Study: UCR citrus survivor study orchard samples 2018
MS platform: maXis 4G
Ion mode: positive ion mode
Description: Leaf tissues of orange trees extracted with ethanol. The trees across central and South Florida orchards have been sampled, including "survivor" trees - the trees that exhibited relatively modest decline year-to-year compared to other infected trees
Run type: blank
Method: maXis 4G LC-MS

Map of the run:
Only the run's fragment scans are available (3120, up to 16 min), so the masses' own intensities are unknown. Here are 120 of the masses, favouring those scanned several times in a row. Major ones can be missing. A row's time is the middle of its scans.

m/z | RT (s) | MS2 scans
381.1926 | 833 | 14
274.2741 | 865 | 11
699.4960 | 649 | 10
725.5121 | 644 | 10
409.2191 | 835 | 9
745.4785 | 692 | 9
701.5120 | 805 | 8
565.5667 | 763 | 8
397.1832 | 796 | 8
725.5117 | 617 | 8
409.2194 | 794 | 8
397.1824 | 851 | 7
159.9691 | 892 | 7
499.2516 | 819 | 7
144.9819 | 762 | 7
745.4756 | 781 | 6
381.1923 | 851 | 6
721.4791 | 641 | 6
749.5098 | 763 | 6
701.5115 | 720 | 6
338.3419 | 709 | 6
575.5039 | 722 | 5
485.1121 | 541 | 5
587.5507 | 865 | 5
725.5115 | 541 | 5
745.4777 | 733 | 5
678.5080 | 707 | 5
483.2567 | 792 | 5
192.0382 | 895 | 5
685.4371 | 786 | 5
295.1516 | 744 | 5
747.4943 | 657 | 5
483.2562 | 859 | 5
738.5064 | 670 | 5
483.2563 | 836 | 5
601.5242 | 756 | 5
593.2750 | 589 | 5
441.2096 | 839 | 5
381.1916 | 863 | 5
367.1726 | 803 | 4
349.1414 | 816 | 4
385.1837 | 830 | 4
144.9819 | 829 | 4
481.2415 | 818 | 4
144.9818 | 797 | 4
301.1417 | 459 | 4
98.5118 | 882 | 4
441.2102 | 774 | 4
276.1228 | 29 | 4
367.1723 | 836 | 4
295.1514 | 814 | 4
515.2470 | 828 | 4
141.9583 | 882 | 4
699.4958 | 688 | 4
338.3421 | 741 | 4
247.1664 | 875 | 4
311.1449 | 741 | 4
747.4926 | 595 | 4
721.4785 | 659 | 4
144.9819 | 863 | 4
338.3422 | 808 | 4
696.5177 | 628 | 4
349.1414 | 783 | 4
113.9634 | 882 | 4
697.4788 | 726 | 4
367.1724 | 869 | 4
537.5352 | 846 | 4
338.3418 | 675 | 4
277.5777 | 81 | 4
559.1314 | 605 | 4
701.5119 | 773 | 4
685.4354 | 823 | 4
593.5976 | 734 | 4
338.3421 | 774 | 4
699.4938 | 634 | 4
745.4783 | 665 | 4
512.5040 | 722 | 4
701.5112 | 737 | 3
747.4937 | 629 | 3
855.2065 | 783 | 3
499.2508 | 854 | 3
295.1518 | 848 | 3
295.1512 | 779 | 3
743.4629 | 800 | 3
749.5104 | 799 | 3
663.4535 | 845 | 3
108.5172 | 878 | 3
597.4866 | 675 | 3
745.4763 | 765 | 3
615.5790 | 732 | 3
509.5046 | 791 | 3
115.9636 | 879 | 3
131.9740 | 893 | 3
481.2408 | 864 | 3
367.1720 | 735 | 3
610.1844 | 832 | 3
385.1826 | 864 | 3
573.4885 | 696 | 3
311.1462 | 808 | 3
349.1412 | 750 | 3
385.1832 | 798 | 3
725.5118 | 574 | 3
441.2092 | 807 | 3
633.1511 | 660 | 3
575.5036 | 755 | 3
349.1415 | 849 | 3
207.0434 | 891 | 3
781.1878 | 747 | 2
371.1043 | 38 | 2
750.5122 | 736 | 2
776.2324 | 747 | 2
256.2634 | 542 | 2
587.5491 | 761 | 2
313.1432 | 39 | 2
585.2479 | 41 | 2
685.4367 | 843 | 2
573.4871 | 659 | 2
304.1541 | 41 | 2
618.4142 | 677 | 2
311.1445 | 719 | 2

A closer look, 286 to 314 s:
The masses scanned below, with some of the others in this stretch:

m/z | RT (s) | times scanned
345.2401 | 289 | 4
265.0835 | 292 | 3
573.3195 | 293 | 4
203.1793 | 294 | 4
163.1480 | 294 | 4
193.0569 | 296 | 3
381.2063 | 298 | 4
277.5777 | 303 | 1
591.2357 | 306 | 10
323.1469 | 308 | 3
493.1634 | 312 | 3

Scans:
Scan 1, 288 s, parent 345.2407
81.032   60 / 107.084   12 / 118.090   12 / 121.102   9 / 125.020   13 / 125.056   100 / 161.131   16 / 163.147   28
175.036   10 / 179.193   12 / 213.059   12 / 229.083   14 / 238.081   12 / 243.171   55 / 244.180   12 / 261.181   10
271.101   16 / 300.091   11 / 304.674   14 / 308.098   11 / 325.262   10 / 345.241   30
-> Tentative composition C20H34NaO3+.
Assigned peaks:
  81.032: C3H6NaO+
  121.102: C9H13+
  125.056: C5H10NaO2+
  163.147: C12H19+
  175.036: C8H8NaO3+
  243.171: C15H24NaO+
  345.241: C20H34NaO3+ precursor

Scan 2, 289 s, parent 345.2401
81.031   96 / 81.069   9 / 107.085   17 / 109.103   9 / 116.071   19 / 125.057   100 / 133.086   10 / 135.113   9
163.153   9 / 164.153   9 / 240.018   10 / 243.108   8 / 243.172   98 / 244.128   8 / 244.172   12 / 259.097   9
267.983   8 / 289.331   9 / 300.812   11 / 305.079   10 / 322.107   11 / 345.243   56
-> Fragments with one fitting formula: 133.086 C6H13O3+, 116.071 C5H10NO2+, 107.085 C8H11+.

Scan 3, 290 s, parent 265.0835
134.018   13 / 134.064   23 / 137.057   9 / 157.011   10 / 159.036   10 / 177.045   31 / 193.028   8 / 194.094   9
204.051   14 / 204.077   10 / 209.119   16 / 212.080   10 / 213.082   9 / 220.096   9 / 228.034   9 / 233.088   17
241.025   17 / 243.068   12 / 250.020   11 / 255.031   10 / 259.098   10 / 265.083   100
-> The ion is C15H14NaO3+. This ion alone may not settle the call. Much of the strong signal is not assigned to this ion.

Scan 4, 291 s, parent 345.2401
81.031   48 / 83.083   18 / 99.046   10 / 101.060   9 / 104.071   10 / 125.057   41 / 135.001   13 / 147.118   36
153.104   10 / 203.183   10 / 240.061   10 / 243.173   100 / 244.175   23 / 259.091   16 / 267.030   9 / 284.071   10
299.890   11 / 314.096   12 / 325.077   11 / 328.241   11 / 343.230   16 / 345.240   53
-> Tentative composition C20H34NaO3+.
Assigned peaks:
  81.031: C3H6NaO+
  101.060: C5H9O2+
  125.057: C5H10NaO2+
  243.173: C15H24NaO+
  345.240: C20H34NaO3+ precursor

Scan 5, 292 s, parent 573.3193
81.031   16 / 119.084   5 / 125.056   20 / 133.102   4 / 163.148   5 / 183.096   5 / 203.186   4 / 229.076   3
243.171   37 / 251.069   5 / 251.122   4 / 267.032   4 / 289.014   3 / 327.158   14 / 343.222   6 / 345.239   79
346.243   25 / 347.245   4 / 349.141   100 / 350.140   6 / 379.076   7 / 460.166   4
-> Tentative composition C34H46NaO6+.
Assigned peaks:
  81.031: C3H6NaO+
  133.102: C10H13+
  163.148: C12H19+
  243.171: C15H24NaO+
  251.069: C14H12NaO3+
  327.158: C20H23O4+
  345.239: C20H34NaO3+
  349.141: C20H22NaO4+

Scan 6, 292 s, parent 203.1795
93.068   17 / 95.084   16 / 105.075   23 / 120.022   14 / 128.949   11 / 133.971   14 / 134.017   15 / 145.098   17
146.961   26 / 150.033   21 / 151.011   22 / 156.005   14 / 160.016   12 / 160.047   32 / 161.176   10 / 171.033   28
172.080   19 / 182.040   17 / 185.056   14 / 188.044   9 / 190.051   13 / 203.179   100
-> Tentative composition C15H23+. This scan alone may not settle the call. Much of the strong signal is not assigned to this ion.

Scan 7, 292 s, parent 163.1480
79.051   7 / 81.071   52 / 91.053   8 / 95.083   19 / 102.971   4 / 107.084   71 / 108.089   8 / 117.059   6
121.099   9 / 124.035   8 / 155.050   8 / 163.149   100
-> The ion is C12H19+. This scan alone may not settle the call.

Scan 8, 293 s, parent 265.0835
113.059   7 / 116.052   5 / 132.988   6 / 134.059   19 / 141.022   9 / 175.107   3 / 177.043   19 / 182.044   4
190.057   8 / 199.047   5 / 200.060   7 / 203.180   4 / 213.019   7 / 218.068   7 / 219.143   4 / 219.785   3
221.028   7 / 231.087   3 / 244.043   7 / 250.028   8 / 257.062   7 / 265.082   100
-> The ion is C15H14NaO3+. This ion alone may not settle the call.

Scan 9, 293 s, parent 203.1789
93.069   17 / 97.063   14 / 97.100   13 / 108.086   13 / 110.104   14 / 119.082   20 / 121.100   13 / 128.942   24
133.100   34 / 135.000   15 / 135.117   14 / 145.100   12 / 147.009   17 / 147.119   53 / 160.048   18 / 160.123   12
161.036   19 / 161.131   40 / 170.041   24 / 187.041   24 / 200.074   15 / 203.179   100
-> The ion is C15H23+. This scan alone may not settle the call. Much of the strong signal is not assigned to this ion.

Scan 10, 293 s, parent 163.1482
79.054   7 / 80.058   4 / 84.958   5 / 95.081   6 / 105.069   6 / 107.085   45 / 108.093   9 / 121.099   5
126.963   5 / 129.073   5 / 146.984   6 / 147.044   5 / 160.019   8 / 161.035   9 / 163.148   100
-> Tentative composition C12H19+.
Assigned peaks:
  79.054: C6H7+
  105.069: C8H9+
  107.085: C8H11+
  163.148: C12H19+ precursor

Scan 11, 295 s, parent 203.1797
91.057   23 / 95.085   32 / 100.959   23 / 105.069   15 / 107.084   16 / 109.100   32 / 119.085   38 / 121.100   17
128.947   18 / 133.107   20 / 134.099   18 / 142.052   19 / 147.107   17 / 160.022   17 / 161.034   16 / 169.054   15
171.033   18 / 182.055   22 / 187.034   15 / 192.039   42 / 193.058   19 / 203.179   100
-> Tentative composition C15H23+. Much of the strong signal is not assigned to this ion.

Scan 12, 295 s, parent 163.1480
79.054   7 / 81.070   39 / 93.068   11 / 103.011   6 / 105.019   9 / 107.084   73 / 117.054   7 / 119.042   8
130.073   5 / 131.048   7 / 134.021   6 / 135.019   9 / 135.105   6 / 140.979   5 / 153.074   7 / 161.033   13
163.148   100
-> The ion is C12H19+. This scan alone may not settle the call.

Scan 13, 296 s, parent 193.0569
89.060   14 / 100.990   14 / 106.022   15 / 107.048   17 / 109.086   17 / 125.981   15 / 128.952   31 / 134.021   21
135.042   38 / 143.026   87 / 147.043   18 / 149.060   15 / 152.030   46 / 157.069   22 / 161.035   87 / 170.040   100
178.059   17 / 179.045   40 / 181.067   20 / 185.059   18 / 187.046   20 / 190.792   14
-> Fragments with one fitting formula: 89.060 C4H9O2+.

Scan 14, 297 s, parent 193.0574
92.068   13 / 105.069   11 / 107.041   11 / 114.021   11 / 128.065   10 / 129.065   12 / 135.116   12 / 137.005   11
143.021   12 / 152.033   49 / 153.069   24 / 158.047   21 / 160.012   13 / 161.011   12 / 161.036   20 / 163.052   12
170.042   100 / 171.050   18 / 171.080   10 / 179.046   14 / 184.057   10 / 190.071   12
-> Fragments with one fitting formula: 129.065 C5H9N2O2+.

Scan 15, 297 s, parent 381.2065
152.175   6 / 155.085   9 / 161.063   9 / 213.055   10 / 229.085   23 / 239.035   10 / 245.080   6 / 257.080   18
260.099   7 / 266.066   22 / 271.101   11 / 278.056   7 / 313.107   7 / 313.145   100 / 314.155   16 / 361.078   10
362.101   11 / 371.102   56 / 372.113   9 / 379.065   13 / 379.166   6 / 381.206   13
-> Tentative composition C24H29O4+.
Assigned peaks:
  155.085: C12H11+
  213.055: C13H9O3+
  229.085: C14H13O3+
  245.080: C14H13O4+
  257.080: C15H13O4+
  313.145: C19H21O4+
  381.206: C24H29O4+ precursor

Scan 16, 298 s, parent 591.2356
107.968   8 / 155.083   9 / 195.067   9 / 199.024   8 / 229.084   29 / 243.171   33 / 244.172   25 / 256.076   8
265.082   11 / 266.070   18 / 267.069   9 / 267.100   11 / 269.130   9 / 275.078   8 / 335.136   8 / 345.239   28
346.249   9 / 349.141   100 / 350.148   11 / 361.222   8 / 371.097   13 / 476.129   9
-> Unknown.

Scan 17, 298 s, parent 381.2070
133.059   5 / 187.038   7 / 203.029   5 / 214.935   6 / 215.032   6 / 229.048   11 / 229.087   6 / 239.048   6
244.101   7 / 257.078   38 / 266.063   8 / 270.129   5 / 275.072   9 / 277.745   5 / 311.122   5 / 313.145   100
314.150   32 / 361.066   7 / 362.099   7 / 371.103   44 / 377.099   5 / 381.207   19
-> Tentative composition C24H29O4+. This scan alone may not settle the call.

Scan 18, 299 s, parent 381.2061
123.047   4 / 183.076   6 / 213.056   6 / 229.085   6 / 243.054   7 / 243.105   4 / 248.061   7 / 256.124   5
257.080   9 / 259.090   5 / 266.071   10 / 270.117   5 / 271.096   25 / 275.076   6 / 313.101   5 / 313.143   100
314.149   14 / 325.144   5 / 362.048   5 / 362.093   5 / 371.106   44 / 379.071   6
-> Tentative composition C24H29O4+.
Assigned peaks:
  229.085: C14H13O3+
  257.080: C15H13O4+
  271.096: C16H15O4+
  313.143: C19H21O4+
  325.144: C20H21O4+

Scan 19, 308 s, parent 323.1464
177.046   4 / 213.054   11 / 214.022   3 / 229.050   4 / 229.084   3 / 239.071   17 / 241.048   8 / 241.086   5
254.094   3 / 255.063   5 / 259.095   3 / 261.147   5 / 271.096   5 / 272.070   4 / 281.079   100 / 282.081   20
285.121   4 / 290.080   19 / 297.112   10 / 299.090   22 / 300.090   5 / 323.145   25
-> Tentative composition C15H24NaO6+. This spectrum alone may not be enough to confirm it. Much of the strong signal is not assigned to this ion.

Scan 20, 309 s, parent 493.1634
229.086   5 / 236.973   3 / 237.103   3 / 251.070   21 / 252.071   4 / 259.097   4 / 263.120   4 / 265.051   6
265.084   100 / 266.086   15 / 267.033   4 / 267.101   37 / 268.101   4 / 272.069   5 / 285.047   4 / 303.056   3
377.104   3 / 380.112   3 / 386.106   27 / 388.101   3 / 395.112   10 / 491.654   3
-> Likely formula C29H26O6 ([M+Na]+, ion C29H26NaO6+). This scan alone may not settle the call.
Assigned peaks:
  229.086: C14H13O3+
  251.070: C16H11O3+
  265.051: C16H9O4+
  265.084: C15H14NaO3+
  267.101: C17H15O3+

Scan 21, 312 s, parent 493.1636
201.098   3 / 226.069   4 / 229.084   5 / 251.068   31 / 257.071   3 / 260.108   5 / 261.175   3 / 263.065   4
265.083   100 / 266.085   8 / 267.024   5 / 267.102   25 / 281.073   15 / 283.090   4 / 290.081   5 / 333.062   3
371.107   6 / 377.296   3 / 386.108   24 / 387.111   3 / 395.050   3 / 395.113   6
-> Likely formula C29H26O6 ([M+Na]+, ion C29H26NaO6+). This scan alone may not settle the call.
Assigned peaks:
  229.084: C12H14NaO3+
  251.068: C14H12NaO3+
  265.083: C15H14NaO3+
  267.102: C17H15O3+
  371.107: C27H15O2+

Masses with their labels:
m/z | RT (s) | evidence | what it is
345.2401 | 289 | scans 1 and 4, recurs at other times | tentatively C20H34NaO3+ (perhaps background, or a peak's tail)
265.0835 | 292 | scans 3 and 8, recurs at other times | probably C15H14NaO3+ (the spectrum may be mixed) (perhaps background, or a peak's tail)
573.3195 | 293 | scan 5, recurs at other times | tentatively C34H46NaO6+ (perhaps background, or a peak's tail)
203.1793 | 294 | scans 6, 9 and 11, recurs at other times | tentatively C15H23+ (the spectrum may be mixed) (perhaps background, or a peak's tail)
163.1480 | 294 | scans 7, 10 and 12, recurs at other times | probably C12H19+ (perhaps background, or a peak's tail)
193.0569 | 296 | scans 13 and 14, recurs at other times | not assigned (perhaps background, or a peak's tail)
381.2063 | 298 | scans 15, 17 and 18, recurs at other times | tentatively C24H29O4+ (perhaps background, or a peak's tail)
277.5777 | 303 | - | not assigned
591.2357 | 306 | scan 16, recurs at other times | not assigned (perhaps background, or a peak's tail)
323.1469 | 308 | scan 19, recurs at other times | tentatively C15H24NaO6+ (the spectrum may be mixed) (perhaps background, or a peak's tail)
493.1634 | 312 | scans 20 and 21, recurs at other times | probably C29H26O6 [M+Na]+ (perhaps background, or a peak's tail)